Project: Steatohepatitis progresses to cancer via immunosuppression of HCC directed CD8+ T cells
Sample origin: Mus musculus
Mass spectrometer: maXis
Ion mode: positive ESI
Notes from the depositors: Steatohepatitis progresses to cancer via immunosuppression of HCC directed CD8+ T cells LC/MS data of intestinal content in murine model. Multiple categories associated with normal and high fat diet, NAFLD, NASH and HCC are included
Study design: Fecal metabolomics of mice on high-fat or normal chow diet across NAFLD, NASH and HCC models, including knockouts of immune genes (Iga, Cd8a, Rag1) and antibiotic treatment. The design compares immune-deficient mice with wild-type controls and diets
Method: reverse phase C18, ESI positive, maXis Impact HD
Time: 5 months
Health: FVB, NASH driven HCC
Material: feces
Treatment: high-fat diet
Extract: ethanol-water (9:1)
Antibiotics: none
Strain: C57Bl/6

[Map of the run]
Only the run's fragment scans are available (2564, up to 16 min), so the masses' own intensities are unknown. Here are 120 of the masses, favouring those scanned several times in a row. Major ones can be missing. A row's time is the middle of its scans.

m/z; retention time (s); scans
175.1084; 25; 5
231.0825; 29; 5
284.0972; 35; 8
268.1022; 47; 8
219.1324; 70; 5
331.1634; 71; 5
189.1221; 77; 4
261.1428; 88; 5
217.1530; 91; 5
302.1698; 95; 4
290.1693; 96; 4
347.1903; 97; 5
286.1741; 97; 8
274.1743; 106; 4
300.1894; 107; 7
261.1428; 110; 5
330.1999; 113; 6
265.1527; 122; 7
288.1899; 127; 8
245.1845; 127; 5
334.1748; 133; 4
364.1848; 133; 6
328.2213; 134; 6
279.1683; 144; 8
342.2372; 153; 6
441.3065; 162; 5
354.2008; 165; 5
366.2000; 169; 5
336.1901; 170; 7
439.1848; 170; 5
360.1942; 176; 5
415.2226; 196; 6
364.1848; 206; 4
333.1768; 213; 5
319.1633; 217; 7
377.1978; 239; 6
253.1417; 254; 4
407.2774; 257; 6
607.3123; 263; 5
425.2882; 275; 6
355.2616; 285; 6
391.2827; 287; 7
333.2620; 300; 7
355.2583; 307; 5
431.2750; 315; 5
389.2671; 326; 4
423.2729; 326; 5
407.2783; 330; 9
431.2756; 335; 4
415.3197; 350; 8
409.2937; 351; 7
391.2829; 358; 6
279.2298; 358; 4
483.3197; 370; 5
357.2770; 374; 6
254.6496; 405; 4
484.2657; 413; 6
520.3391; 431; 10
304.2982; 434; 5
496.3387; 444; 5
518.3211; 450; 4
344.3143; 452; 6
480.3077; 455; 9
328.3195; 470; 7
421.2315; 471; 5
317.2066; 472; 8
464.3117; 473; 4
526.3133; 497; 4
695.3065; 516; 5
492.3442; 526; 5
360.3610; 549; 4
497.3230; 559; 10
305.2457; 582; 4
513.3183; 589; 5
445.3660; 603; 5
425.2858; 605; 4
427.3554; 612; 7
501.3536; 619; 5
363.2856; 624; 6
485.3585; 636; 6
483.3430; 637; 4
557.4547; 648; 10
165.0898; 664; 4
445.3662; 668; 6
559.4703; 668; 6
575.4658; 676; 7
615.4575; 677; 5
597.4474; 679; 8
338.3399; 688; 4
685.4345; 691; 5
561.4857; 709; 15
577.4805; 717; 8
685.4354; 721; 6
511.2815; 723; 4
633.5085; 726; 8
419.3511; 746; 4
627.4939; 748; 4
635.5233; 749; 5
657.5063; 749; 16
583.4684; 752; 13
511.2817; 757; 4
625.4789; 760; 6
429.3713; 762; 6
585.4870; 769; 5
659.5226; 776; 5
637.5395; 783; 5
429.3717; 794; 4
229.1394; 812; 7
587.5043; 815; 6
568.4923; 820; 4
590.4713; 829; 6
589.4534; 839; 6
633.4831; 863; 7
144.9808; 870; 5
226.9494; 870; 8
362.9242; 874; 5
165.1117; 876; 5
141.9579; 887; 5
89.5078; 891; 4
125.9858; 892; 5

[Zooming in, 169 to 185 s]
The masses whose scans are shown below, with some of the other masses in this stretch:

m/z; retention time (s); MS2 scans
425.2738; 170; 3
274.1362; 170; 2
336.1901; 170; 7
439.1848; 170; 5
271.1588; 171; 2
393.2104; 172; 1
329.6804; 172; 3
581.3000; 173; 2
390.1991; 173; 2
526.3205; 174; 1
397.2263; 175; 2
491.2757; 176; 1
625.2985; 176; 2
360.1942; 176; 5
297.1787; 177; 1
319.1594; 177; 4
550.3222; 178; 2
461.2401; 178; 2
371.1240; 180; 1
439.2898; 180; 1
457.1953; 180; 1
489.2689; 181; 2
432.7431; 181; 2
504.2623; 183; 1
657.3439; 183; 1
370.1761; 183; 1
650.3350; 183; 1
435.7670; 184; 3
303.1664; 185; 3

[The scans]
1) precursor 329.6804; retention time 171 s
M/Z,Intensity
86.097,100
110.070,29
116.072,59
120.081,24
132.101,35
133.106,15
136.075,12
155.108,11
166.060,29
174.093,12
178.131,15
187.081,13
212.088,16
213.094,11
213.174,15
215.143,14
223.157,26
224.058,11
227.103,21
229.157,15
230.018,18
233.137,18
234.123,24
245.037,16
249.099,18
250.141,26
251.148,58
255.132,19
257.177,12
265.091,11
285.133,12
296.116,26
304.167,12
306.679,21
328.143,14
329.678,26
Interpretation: Small ions: 120.081 C8H10N+, 86.097 C5H12N+. Often a marker: 120.081 (phenylalanine immonium), 86.097 (leucine or isoleucine immonium); isomers are possible.

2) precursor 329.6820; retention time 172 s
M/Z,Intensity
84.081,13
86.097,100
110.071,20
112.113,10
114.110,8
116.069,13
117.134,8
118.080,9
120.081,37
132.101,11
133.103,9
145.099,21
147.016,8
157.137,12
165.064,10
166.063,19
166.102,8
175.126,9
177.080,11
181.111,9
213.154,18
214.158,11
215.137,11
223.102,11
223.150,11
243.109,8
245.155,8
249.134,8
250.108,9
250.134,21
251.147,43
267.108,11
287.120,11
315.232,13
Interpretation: Small ions: 120.081 C8H10N+, 116.069 C5H10NO2+, 112.113 C7H14N+, 86.097 C5H12N+, 84.081 C5H10N+. Often a marker: 120.081 (phenylalanine immonium), 86.097 (leucine or isoleucine immonium); isomers are possible.

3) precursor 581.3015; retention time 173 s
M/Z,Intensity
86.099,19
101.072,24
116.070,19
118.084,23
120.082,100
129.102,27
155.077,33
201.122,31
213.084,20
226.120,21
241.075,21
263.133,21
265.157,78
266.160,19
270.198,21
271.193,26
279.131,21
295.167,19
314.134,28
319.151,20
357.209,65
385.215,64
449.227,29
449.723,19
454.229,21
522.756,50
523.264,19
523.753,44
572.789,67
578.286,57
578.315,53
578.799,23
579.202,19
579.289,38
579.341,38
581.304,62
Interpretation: Best ion formula, uncertain: C28H42N6NaO6+. This ion alone may not settle the call.
Assigned peaks:
116.070: C5H10NO2+
129.102: C6H13N2O+
241.075: C17H9N2+
581.304: C28H42N6NaO6+ (precursor)

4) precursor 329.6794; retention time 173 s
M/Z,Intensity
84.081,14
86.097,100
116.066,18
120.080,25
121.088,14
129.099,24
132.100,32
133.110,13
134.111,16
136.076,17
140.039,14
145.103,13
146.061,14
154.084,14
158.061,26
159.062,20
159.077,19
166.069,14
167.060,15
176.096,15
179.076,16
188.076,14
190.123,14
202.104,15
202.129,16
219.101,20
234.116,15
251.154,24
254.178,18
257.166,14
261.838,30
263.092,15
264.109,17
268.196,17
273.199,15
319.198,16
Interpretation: Small ions: 120.080 C8H10N+, 86.097 C5H12N+, 84.081 C5H10N+. Often a marker: 120.080 (phenylalanine immonium), 86.097 (leucine or isoleucine immonium); isomers are possible.

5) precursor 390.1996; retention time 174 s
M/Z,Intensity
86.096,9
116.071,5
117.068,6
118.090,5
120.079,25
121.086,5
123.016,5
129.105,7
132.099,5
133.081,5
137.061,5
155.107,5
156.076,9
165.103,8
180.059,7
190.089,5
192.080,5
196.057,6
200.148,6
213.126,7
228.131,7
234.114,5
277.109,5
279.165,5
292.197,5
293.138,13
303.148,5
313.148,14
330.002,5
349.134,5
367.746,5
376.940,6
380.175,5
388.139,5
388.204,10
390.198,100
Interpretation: Small ions: 155.107 C9H15O2+, 116.071 C5H10NO2+, 86.096 C5H12N+. Often a marker: 86.096 (leucine or isoleucine immonium); isomers are possible.

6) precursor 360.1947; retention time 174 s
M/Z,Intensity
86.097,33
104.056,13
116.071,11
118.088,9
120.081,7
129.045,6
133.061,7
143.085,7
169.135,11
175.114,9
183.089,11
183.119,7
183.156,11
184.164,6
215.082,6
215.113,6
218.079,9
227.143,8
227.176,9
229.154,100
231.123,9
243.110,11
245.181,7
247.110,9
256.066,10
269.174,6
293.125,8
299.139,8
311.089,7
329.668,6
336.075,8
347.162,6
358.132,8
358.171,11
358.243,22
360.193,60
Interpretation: Best ion formula, uncertain: C16H30N3O4S+. This scan alone may not settle the call.
Assigned peaks:
86.097: C5H12N+
116.071: C5H10NO2+
120.081: C8H10N+
129.045: C8H5N2+
133.061: C4H9N2O3+
143.085: C11H11+
175.114: C9H19OS+ (C7H11N3O3 lost)
183.089: C12H11N2+
183.119: C11H19S+ (C5H11N3O4 lost)
227.176: C12H23N2O2+ (C4H7NO2S lost)
229.154: C11H21N2O3+ (C5H9NOS lost)
247.110: C10H19N2O3S+ (C6H11NO lost)
269.174: C15H25O4+ (CH5N3S lost)
299.139: C14H23N2O3S+ (C2H7NO lost)
360.193: C16H30N3O4S+ (precursor)
Structure candidates for C16H29N3O4S [M+H]+, most likely first:
Met-Pro-Ile, CCC(C)C(NC(=O)C1CCCN1C(=O)C(N)CCSC)C(=O)O: 0.24
Met-Pro-Leu, CSCCC(N)C(=O)N1CCCC1C(=O)NC(CC(C)C)C(=O)O: 0.05
not listed: 0.71

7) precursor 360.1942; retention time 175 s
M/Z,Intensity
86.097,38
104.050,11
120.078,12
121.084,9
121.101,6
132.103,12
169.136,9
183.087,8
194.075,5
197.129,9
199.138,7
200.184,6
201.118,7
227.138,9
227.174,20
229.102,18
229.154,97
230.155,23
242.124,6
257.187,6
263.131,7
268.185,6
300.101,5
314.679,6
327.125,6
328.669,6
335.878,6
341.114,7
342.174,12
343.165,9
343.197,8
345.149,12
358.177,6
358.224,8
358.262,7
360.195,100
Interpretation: Best ion formula, uncertain: C16H30N3O4S+.
Assigned peaks:
86.097: C5H12N+
104.050: C7H6N+
121.084: C5H13O3+
121.101: C9H13+
194.075: C9H12N3S+
197.129: C10H17N2O2+ (C6H13NO2S lost)
227.138: C11H19N2O3+ (C5H11NOS lost)
227.174: C12H23N2O2+ (C4H7NO2S lost)
229.102: C15H17S+
229.154: C11H21N2O3+ (C5H9NOS lost)
263.131: C12H23O4S+ (C4H7N3 lost)
268.185: C14H26N3S+ (C2H4O4 lost)
343.165: C16H27N2O4S+ (NH3 lost)
360.195: C16H30N3O4S+ (precursor)
Structure candidates for C16H29N3O4S [M+H]+, most likely first:
Met-Pro-Ile, CCC(C)C(NC(=O)C1CCCN1C(=O)C(N)CCSC)C(=O)O: 0.38
Met-Pro-Leu, CSCCC(N)C(=O)N1CCCC1C(=O)NC(CC(C)C)C(=O)O: 0.05
CSCCC(N)C(=O)N1CCC(C(=O)NC(C(=O)O)C(C)C)CC1: 0.03
not listed: 0.54

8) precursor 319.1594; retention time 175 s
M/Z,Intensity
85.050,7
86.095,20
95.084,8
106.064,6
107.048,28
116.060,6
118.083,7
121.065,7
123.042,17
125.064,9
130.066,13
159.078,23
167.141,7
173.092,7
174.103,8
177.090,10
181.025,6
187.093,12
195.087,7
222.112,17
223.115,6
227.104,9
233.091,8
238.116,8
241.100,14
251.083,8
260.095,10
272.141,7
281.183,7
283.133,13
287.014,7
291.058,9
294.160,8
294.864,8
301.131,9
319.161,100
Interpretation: Best ion formula, uncertain: C15H24N2NaO4+. This scan alone may not settle the call.
Assigned peaks:
86.095: C5H12N+
95.084: C7H11+
106.064: C7H8N+
107.048: C7H7O+
121.065: C8H9O+ (C7H15N2NaO3 lost)
130.066: C9H8N+
159.078: C9H12NaO+ (C6H12N2O3 lost)
167.141: C11H19O+ (C4H5N2NaO3 lost)
177.090: C11H13O2+ (C4H11N2NaO2 lost)
187.093: C7H16NaO4+ (C8H8N2 lost)
222.112: C12H16NO3+ (C3H8NNaO lost)
319.161: C15H24N2NaO4+ (precursor)

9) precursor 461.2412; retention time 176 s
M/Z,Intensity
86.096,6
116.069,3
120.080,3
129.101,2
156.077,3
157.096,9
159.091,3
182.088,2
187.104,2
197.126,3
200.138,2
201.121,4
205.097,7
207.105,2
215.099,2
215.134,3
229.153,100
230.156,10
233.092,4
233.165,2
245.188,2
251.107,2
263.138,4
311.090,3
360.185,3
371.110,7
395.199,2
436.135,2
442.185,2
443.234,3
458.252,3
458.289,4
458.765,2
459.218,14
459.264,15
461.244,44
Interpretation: C20H37N4O6S+; most likely C20H36N4O6S as [M+H]+. No structure assigned. This scan alone may not settle the call.
Assigned peaks:
86.096: C5H12N+
157.096: C7H13N2O2+
205.097: C11H13N2O2+
229.153: C11H21N2O3+
263.138: C14H19N2O3+
461.244: C20H37N4O6S+ (precursor)

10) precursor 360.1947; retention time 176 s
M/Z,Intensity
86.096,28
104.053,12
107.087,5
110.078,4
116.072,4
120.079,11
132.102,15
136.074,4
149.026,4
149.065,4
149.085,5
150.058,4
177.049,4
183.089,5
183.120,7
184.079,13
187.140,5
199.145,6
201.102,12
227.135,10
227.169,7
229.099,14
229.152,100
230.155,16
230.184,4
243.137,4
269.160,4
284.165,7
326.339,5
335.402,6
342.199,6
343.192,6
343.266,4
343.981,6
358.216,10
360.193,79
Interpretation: C16H30N3O4S+; most likely C16H29N3O4S as [M+H]+. No structure assigned.
Assigned peaks:
86.096: C5H12N+
104.053: C4H10NS+
120.079: C8H10N+
132.102: C6H14NO2+
136.074: C8H10NO+
149.026: C5H9O3S+
150.058: C5H12NO2S+
177.049: C9H9N2S+
183.120: C11H19S+ (C5H11N3O4 lost)
184.079: C9H14NOS+ (C7H16N2O3 lost)
199.145: C15H19+
229.099: C10H17N2O2S+ (C6H13NO2 lost)
229.152: C11H21N2O3+ (C5H9NOS lost)
230.184: C11H24N3O2+ (C5H6O2S lost)
284.165: C15H26NO2S+ (CH4N2O2 lost)
360.193: C16H30N3O4S+ (precursor)
Structure candidates for C16H29N3O4S [M+H]+, most likely first:
Met-Pro-Ile, CCC(C)C(NC(=O)C1CCCN1C(=O)C(N)CCSC)C(=O)O: 0.38
Met-Pro-Leu, CSCCC(N)C(=O)N1CCCC1C(=O)NC(CC(C)C)C(=O)O: 0.09
not listed: 0.53

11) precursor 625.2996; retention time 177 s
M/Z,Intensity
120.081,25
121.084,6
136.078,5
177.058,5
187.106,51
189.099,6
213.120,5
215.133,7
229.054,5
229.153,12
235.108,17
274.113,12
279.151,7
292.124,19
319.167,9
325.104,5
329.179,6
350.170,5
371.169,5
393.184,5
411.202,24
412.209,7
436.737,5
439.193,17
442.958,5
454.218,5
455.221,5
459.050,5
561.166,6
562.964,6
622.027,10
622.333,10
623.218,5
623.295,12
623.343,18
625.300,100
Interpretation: Best ion formula, uncertain: C36H41N4O6+. This ion alone may not settle the call.
Assigned peaks:
120.081: C8H10N+
187.106: C8H15N2O3+
213.120: C5H17N4O5+
229.054: C7H9N4O5+
229.153: C11H21N2O3+
235.108: C12H15N2O3+
319.167: C22H23O2+
329.179: C14H25N4O5+
371.169: C19H23N4O4+
393.184: C28H25O2+
412.209: C24H30NO5+
439.193: C23H27N4O5+ (C13H14O lost)
454.218: C26H32NO6+ (C10H9N3 lost)
455.221: C30H31O4+ (C6H10N4O2 lost)
625.300: C36H41N4O6+ (precursor)

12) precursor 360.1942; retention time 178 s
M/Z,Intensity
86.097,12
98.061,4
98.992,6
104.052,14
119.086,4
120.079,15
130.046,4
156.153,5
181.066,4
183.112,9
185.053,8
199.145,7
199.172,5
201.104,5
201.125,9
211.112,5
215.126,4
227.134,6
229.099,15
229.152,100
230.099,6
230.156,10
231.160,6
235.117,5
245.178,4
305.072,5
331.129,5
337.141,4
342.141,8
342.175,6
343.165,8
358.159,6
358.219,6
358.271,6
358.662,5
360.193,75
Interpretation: C16H30N3O4S+; most likely C16H29N3O4S as [M+H]+. No structure assigned.
Assigned peaks:
86.097: C5H12N+
98.061: C5H8NO+
104.052: C4H10NS+
119.086: C9H11+
120.079: C8H10N+
181.066: C10H13OS+ (C6H17N3O3 lost)
183.112: C9H15N2O2+ (C7H15NO2S lost)
199.145: C15H19+
201.104: C9H17N2OS+ (C7H13NO3 lost)
201.125: C14H17O+
211.112: C15H15O+
215.126: C11H19O4+ (C5H11N3S lost)
229.099: C10H17N2O2S+ (C6H13NO2 lost)
229.152: C11H21N2O3+ (C5H9NOS lost)
230.099: C14H16NS+
343.165: C16H27N2O4S+ (NH3 lost)
360.193: C16H30N3O4S+ (precursor)
Structure candidates for C16H29N3O4S [M+H]+, most likely first:
Met-Pro-Ile, CCC(C)C(NC(=O)C1CCCN1C(=O)C(N)CCSC)C(=O)O: 0.38
Met-Pro-Leu, CSCCC(N)C(=O)N1CCCC1C(=O)NC(CC(C)C)C(=O)O: 0.09
not listed: 0.53

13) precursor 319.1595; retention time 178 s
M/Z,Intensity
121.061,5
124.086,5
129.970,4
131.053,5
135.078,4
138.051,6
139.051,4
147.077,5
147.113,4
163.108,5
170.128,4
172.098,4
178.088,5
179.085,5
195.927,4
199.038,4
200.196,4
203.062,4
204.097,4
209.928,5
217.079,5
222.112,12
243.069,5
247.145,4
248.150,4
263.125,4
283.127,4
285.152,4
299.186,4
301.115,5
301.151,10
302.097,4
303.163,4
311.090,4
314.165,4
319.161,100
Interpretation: Best ion formula, uncertain: C15H24N2NaO4+. This scan alone may not settle the call.
Assigned peaks:
138.051: C5H9NNaO2+ (C10H15NO2 lost)
179.085: C14H11+
204.097: C10H15NNaO2+ (C5H9NO2 lost)
222.112: C12H16NO3+ (C3H8NNaO lost)
301.151: C15H22N2NaO3+ (H2O lost)
319.161: C15H24N2NaO4+ (precursor)

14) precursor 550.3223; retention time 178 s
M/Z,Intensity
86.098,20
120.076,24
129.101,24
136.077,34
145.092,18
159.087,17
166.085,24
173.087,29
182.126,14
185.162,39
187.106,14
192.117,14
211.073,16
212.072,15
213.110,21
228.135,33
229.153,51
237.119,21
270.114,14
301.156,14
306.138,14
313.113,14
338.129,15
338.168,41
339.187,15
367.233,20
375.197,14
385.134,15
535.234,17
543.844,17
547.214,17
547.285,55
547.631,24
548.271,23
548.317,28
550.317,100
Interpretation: Best ion formula, uncertain: C27H44N5O7+. This scan alone may not settle the call.
Assigned peaks:
120.076: C3H10N3O2+
129.101: C6H13N2O+
159.087: C5H11N4O2+
166.085: C9H12NO2+
187.106: C8H15N2O3+
213.110: C11H17O4+
229.153: C11H21N2O3+
301.156: C22H21O+
306.138: C10H20N5O6+
313.113: C12H17N4O6+
550.317: C27H44N5O7+ (precursor)

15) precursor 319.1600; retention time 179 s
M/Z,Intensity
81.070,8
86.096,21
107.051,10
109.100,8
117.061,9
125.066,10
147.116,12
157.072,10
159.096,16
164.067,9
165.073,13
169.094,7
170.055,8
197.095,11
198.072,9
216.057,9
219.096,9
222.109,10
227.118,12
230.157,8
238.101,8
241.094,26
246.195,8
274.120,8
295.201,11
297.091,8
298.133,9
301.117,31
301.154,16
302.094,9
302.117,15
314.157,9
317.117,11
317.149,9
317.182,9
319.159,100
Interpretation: Best ion formula, uncertain: C15H24N2NaO4+. This scan alone may not settle the call.

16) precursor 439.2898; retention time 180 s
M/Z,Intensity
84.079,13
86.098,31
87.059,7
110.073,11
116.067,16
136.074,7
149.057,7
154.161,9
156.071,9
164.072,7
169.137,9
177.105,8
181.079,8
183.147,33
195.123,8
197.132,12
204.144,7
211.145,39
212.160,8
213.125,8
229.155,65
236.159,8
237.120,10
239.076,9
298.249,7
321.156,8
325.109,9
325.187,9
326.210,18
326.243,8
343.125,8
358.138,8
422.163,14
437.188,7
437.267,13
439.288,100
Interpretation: C22H39N4O5+; most likely C22H38N4O5 as [M+H]+. No structure assigned. Likely class: Polypeptides. This scan alone may not settle the call.
Assigned peaks:
84.079: C5H10N+
181.079: C5H13N2O5+
183.147: C10H19N2O+
197.132: C15H17+
211.145: C11H19N2O2+
229.155: C11H21N2O3+
236.159: C9H22N3O4+
237.120: C12H17N2O3+
239.076: C9H11N4O4+
326.210: C21H28NO2+
326.243: C17H32N3O3+ (C5H7NO2 lost)
439.288: C22H39N4O5+ (precursor)
Structure candidates for C22H38N4O5 [M+H]+, most likely first:
CCC(C)C(N)C(=O)N1CCCC1C(=O)NC(CC(C)C)C(=O)N1CCCC1C(=O)O (in silico): 0.06
CC(C)CC(N)C(=O)N1CCCC1C(=O)NC(CC(C)C)C(=O)N1CCCC1C(=O)O (in silico): 0.06
CCC(C)C(NC(=O)C1CCCN1C(=O)C(N)CC(C)C)C(=O)N1CCCC1C(=O)O (in silico): 0.04
not listed: 0.84

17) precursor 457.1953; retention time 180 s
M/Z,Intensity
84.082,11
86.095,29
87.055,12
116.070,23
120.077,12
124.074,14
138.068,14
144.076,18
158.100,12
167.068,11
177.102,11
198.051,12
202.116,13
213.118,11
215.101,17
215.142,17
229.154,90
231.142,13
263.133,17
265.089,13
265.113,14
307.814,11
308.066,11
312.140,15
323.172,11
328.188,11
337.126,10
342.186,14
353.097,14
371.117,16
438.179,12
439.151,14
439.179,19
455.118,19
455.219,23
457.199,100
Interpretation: Small ions: 116.070 C5H10NO2+, 87.055 C3H7N2O+, 86.095 C5H12N+, 84.082 C5H10N+. Often a marker: 86.095 (leucine or isoleucine immonium); isomers are possible.

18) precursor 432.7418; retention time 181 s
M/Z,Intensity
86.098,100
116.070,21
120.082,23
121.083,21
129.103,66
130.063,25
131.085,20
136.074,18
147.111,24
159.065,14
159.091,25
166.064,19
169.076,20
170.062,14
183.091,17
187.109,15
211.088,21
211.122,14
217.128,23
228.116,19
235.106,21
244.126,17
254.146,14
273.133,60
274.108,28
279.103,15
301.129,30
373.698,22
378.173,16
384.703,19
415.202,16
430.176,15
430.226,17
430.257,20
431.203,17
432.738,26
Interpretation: Small ions: 147.111 C6H15N2O2+, 131.085 C10H11+, 129.103 C6H13N2O+, 116.070 C5H10NO2+.

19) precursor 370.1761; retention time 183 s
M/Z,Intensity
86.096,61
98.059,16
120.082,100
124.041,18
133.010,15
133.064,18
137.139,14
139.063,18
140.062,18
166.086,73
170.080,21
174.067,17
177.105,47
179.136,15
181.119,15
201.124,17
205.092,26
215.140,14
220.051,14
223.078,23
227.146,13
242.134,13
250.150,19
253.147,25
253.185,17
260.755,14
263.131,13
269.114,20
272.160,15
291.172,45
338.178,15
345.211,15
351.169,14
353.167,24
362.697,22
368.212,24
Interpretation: Best ion formula, uncertain: C20H24N3O4+. This ion alone may not settle the call.

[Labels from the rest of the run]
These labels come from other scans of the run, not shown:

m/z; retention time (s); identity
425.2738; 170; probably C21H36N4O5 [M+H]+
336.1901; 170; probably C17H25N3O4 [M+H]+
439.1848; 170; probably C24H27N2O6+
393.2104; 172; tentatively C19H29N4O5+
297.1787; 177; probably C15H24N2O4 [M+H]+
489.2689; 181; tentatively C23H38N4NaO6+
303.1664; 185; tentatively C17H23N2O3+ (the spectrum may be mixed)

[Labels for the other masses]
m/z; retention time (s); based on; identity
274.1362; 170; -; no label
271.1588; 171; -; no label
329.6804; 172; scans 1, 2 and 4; no label
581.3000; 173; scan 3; tentatively C28H42N6NaO6+
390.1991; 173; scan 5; no label
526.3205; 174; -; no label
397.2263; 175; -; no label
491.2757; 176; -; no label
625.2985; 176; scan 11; tentatively C36H41N4O6+
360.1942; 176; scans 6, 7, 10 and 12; probably C16H29N3O4S [M+H]+
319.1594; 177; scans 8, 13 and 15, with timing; probably [M+Na]+ of the molecule that gives 297.1787 (C15H24N2O4)
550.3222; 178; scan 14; tentatively C27H44N5O7+
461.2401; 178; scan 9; probably C20H36N4O6S [M+H]+
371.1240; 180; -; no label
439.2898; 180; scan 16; probably C22H38N4O5 [M+H]+
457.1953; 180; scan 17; no label
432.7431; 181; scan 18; no label
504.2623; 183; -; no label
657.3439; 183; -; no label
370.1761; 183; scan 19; tentatively C20H24N3O4+
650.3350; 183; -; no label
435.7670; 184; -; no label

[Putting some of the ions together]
- At 177 s, 2 masses probably come from one molecule, C15H24N2O4: 297.1787 [M+H]+ and 319.1594 [M+Na]+.